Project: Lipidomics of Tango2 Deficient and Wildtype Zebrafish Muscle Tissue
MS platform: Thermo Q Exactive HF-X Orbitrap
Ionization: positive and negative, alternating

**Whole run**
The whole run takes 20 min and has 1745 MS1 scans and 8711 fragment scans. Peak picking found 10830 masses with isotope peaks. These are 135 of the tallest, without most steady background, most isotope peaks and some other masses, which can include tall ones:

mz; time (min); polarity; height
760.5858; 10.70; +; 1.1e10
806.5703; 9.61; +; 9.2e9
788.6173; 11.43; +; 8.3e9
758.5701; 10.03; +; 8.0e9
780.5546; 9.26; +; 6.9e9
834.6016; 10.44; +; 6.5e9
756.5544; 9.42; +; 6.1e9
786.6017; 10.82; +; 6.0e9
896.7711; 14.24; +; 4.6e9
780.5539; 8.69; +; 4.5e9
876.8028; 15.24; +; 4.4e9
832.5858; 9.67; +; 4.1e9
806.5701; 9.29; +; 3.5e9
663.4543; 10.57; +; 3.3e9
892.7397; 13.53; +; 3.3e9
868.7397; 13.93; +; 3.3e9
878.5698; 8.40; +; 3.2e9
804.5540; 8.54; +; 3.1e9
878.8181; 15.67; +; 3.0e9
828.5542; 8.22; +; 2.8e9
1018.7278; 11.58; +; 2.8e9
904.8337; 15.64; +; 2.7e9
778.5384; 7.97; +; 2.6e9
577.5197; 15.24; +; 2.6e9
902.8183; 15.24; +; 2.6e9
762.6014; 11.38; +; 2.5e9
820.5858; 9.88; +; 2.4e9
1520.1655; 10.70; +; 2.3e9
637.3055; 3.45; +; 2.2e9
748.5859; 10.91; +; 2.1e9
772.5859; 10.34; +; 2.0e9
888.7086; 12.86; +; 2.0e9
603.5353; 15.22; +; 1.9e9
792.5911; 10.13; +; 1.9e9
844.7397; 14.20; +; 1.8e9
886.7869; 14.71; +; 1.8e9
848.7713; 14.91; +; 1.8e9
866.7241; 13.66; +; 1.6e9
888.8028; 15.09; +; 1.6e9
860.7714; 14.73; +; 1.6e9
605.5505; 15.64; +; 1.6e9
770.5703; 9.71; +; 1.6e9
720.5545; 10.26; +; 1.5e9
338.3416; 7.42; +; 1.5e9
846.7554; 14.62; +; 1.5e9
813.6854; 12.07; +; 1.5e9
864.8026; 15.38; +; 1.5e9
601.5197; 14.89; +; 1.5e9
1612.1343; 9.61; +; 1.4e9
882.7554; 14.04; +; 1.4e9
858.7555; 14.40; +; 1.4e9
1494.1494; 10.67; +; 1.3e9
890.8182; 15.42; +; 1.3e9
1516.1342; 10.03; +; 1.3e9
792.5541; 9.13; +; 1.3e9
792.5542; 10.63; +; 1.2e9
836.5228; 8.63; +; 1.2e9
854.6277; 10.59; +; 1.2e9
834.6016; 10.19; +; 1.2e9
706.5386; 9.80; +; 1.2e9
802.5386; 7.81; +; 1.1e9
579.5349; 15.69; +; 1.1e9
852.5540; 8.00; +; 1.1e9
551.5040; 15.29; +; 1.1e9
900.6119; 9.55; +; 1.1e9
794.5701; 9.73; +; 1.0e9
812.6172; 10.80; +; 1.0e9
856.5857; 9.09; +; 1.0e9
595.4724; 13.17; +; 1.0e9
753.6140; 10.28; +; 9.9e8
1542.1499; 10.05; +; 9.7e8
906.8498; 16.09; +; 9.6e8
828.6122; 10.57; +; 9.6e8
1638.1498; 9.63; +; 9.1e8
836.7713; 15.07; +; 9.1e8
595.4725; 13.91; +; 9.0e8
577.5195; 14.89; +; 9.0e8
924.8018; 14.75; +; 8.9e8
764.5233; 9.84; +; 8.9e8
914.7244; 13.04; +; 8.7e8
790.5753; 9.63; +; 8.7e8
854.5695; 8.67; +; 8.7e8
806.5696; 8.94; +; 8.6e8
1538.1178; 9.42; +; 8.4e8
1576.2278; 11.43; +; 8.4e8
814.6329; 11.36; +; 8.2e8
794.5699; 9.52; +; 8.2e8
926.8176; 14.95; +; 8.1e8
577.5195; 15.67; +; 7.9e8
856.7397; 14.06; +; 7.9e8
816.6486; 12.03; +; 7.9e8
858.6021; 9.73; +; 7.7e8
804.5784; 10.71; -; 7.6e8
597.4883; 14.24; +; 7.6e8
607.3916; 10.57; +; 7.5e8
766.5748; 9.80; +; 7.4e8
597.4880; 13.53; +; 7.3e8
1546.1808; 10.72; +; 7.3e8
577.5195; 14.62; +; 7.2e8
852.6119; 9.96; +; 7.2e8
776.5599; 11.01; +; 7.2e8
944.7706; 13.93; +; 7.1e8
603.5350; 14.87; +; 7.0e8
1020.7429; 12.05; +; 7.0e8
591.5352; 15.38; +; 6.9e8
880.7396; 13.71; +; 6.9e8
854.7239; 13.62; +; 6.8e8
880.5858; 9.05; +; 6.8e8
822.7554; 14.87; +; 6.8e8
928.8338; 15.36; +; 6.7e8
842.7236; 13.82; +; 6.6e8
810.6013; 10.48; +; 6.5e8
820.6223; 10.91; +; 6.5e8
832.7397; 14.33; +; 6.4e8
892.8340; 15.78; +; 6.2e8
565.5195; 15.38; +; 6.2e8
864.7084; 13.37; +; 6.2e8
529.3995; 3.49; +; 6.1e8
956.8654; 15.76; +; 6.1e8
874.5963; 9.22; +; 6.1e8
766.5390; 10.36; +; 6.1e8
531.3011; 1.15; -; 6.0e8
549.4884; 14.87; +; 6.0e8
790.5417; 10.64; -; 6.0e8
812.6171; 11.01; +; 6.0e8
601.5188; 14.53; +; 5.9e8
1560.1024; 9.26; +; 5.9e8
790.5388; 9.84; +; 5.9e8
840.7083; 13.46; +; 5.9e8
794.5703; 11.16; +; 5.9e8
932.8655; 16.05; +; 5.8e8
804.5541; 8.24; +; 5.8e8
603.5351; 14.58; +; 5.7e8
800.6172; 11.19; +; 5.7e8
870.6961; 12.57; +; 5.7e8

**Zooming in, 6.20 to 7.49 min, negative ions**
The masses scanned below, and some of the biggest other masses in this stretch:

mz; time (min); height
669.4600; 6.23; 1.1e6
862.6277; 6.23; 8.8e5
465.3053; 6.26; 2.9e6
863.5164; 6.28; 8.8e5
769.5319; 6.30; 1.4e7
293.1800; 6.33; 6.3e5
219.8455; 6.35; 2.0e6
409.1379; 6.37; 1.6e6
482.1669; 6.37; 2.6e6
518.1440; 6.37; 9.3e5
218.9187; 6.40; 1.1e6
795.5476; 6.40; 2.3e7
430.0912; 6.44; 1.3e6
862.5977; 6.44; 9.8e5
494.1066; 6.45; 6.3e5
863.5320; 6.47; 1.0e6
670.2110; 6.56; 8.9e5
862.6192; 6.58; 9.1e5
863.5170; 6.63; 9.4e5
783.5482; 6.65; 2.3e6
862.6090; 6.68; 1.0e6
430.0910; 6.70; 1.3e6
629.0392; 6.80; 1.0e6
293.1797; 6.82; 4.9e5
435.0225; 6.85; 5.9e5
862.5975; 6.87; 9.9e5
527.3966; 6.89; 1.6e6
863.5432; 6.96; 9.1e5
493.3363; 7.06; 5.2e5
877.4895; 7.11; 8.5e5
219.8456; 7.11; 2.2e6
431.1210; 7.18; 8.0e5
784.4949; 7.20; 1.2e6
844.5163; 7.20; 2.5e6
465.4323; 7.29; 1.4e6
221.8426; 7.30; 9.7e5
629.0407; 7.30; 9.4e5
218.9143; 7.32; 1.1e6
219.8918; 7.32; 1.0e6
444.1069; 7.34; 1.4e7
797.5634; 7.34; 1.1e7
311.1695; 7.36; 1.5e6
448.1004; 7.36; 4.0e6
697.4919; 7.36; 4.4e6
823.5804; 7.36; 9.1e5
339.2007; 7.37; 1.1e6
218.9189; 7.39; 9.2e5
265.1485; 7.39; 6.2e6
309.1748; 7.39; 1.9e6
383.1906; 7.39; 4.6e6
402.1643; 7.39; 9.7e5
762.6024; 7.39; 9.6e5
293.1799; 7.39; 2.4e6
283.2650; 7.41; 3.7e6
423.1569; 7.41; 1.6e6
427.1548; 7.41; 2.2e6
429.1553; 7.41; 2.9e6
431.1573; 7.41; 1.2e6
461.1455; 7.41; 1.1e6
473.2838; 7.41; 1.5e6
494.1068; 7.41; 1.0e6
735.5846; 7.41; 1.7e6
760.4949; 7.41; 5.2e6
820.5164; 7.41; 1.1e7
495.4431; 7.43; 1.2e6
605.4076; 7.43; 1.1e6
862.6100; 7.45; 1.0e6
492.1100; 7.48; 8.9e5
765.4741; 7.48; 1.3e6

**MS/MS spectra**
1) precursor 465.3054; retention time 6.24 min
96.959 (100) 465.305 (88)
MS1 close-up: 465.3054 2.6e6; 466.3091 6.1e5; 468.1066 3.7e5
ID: Ion formula C27H45O4S-; adduct and structure open.

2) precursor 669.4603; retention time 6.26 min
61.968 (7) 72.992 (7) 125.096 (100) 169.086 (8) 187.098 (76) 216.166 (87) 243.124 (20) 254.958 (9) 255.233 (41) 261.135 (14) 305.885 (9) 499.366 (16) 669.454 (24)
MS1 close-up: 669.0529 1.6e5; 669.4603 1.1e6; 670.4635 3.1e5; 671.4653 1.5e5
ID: Ion formula C37H65O10-; adduct and structure open. This scan alone may not settle the call.

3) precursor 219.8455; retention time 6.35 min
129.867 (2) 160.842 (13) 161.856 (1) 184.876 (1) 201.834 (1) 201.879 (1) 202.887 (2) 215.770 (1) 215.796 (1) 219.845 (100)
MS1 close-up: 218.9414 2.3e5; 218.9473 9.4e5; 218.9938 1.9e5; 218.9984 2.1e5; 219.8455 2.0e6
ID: Reads as inorganic or metal-containing ion.

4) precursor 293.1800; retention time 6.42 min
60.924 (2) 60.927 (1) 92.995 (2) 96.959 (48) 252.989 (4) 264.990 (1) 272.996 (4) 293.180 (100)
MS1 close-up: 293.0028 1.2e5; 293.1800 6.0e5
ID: C14H29O4S-; most likely C14H30O4S as [M-H]-. No structure assigned.

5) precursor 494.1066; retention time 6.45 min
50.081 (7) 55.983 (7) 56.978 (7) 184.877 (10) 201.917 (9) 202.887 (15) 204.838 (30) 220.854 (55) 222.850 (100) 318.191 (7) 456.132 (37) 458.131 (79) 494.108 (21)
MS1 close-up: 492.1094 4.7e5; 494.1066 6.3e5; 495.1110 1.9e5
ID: Reads as inorganic or metal-containing ion.

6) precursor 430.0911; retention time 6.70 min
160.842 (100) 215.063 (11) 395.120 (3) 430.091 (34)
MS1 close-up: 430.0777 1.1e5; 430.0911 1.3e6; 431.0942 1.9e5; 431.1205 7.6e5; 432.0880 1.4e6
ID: Reads as inorganic or metal-containing ion.

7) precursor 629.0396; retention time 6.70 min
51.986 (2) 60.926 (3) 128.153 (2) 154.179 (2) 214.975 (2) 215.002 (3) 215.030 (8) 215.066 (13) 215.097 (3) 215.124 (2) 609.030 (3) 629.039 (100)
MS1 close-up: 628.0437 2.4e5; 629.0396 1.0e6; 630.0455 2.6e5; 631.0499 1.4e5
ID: Not annotated.

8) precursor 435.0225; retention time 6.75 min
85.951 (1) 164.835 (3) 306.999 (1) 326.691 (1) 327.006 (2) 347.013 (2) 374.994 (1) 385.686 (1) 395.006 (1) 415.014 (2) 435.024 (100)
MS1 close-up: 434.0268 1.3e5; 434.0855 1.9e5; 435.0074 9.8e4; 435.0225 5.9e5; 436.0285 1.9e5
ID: Reads as inorganic or metal-containing ion. This scan alone may not settle the call.

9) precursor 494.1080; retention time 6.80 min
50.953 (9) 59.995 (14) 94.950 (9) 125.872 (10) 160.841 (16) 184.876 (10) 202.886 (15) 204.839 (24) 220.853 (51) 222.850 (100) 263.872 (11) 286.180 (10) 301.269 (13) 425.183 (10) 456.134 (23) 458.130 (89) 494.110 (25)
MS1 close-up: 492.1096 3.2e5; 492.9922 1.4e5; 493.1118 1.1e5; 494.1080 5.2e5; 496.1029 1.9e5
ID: Reads as inorganic or metal-containing ion.

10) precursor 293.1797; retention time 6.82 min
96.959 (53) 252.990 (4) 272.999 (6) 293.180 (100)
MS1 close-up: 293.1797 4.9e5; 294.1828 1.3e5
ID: C14H29O4S-; most likely C14H30O4S as [M-H]-. No structure assigned.

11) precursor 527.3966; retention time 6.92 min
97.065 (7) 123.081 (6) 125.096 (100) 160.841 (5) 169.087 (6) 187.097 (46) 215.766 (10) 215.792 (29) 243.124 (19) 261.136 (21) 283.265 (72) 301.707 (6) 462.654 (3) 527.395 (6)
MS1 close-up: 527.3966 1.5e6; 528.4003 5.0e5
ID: Tentative composition C30H55O7-. This scan alone may not settle the call.

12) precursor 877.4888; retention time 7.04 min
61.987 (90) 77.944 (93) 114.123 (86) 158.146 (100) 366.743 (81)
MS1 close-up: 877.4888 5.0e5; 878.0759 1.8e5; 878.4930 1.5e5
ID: Tentative composition C47H74O13P-. This scan alone may not settle the call. Some main peaks are unassigned, so the spectrum may be mixed.

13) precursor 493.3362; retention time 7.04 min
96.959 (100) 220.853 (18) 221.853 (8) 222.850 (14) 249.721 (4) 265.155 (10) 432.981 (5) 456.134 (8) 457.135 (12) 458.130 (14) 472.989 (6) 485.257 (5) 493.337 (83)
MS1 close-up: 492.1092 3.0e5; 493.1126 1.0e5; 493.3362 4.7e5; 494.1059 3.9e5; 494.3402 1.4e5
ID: Tentative composition C29H49O4S-.

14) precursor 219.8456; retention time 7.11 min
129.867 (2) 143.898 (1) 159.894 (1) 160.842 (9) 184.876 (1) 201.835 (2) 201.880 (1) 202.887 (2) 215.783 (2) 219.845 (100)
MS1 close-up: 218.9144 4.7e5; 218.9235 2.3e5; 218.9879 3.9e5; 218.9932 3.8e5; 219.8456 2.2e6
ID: Reads as inorganic or metal-containing ion.

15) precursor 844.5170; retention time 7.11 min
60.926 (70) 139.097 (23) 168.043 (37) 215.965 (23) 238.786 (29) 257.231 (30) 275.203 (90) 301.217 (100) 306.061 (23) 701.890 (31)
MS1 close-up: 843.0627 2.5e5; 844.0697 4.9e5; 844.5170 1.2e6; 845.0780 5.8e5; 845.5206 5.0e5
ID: Tentative composition C47H75NO10P-. This scan alone may not settle the call.

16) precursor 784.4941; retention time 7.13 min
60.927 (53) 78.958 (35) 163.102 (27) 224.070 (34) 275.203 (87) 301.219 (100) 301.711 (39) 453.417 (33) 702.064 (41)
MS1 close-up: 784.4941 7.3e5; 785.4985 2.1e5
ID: Ion formula C45H71NO8P-; adduct and structure open. This scan alone may not settle the call.

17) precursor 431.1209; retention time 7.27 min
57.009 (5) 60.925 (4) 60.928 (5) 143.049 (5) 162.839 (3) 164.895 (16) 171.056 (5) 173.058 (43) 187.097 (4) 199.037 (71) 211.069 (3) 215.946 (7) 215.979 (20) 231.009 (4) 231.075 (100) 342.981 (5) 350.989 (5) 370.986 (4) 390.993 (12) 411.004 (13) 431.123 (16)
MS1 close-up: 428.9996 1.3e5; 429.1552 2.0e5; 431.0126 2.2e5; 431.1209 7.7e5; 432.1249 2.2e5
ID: Fragments with one fitting formula: 173.058 C6H9N2O4-. Ranked ion formulas (unconfirmed): C19H19N4O8- 0.33.

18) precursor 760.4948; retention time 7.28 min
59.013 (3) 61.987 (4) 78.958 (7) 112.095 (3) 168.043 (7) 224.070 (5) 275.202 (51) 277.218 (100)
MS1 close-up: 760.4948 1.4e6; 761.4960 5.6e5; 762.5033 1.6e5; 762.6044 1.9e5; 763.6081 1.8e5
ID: Fragments: 277.218 C18H29O2-, 275.202 C18H27O2-. C43H71NO8P-; most likely C43H72NO8P as [M-H]-. No structure assigned.

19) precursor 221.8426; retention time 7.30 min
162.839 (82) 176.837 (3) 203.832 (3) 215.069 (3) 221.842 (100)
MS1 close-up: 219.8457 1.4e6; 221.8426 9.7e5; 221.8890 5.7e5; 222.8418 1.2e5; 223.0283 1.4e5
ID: Reads as inorganic or metal-containing ion.

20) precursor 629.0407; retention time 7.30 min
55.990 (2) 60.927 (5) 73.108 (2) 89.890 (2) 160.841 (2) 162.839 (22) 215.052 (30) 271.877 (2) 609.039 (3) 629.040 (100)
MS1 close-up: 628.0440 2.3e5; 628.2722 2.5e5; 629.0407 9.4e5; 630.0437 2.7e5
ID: Reads as inorganic or metal-containing ion. This scan alone may not settle the call.

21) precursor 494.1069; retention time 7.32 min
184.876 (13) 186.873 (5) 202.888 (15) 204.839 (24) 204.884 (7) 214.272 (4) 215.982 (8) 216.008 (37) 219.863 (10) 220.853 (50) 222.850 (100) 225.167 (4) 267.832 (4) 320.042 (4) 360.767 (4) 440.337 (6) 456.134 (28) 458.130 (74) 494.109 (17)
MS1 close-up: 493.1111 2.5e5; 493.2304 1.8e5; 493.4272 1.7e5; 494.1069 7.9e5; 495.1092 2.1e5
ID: Reads as inorganic or metal-containing ion.

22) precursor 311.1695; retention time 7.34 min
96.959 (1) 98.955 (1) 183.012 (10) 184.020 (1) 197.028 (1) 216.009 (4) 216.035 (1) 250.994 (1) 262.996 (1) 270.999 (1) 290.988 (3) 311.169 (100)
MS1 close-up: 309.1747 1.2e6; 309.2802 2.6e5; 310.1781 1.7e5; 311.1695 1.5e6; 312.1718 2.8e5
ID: C17H27O3S-; most likely C17H28O3S as [M-H]-. No structure assigned.

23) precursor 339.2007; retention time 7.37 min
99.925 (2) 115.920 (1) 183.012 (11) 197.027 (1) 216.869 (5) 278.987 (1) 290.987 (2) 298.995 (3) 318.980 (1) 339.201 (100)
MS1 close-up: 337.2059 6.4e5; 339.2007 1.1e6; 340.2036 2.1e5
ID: C19H31O3S-; most likely C19H32O3S as [M-H]-. No structure assigned.

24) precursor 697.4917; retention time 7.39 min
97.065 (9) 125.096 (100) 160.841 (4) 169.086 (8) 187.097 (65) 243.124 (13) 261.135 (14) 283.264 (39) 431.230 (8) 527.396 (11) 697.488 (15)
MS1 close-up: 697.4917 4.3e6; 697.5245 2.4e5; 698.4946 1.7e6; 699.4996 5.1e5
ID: Ranked ion formulas (unconfirmed): C40H65N4O6- 0.10.

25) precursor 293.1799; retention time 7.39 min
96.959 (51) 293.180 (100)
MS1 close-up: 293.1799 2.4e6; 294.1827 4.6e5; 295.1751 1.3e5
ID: C14H29O4S-; most likely C14H30O4S as [M-H]-. No structure assigned.

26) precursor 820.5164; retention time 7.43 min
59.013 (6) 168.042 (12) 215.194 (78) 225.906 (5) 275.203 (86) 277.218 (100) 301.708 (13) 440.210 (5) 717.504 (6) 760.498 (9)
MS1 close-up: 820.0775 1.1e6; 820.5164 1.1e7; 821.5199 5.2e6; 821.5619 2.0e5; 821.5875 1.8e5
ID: Fragments: 277.218 C18H29O2-, 275.203 C18H27O2-. The fragments point to phosphatidylcholine: PC 18:3_18:4, C44H74NO8P, [M+HCOO]-. Double-bond positions are not determined.

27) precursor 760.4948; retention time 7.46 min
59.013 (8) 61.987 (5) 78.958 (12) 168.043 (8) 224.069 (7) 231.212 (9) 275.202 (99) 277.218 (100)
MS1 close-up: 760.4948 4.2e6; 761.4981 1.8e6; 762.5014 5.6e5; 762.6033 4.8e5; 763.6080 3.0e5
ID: Assigned ions: 277.218 C18H29O2-, 275.202 C18H27O2-. C43H71NO8P-; most likely C43H72NO8P as [M-H]-. No structure assigned.

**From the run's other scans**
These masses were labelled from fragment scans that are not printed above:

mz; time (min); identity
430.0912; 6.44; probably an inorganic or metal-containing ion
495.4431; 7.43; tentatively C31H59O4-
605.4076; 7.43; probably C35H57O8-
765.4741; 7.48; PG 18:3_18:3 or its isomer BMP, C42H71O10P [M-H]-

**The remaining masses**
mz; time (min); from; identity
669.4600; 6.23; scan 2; probably C37H65O10-
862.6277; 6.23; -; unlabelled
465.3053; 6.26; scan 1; probably C27H45O4S-
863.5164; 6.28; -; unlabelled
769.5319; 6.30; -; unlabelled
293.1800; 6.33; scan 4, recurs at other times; probably C14H30O4S [M-H]- (perhaps background, or a peak's tail)
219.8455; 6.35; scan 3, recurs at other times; probably an inorganic or metal-containing ion (perhaps background, or a peak's tail)
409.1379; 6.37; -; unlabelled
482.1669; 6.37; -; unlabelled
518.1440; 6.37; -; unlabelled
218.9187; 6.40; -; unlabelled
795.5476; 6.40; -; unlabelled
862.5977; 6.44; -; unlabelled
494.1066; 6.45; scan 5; probably an inorganic or metal-containing ion
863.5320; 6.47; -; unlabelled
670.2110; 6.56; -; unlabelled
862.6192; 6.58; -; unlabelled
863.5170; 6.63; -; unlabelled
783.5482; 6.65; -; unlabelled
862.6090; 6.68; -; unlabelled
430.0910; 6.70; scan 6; probably an inorganic or metal-containing ion
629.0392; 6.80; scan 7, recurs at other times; unlabelled (perhaps background, or a peak's tail)
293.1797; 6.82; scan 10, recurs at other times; probably C14H30O4S [M-H]- (perhaps background, or a peak's tail)
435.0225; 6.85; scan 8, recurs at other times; probably an inorganic or metal-containing ion (perhaps background, or a peak's tail)
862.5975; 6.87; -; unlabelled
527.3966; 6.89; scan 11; tentatively C30H55O7-
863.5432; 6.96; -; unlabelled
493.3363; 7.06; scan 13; tentatively C29H49O4S-
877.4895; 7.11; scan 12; tentatively C47H74O13P- (the spectrum may be mixed)
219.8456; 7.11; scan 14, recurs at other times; probably an inorganic or metal-containing ion (perhaps background, or a peak's tail)
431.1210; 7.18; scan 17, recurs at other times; unlabelled (perhaps background, or a peak's tail)
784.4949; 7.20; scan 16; probably C45H71NO8P-
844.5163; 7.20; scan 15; tentatively C47H75NO10P-
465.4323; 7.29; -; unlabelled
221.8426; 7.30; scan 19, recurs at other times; probably an inorganic or metal-containing ion (perhaps background, or a peak's tail)
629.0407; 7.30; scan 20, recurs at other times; probably an inorganic or metal-containing ion (perhaps background, or a peak's tail)
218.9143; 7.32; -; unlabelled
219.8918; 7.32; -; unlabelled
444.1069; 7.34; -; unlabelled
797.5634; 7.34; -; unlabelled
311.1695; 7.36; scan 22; probably C17H28O3S [M-H]-
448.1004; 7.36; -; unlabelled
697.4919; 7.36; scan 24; unlabelled
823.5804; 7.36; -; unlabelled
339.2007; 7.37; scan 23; probably C19H32O3S [M-H]-
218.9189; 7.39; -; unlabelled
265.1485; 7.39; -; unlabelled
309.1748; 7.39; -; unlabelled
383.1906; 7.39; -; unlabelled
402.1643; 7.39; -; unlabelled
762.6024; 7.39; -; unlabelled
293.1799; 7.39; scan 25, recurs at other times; probably C14H30O4S [M-H]- (perhaps background, or a peak's tail)
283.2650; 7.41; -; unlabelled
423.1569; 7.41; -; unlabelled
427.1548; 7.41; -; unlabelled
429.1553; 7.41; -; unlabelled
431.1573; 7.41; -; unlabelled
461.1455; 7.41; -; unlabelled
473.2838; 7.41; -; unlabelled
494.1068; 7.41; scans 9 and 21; probably an inorganic or metal-containing ion
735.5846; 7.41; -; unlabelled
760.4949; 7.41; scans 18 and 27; probably C43H72NO8P [M-H]-
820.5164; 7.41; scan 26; PC 18:3_18:4, C44H74NO8P [M+HCOO]-
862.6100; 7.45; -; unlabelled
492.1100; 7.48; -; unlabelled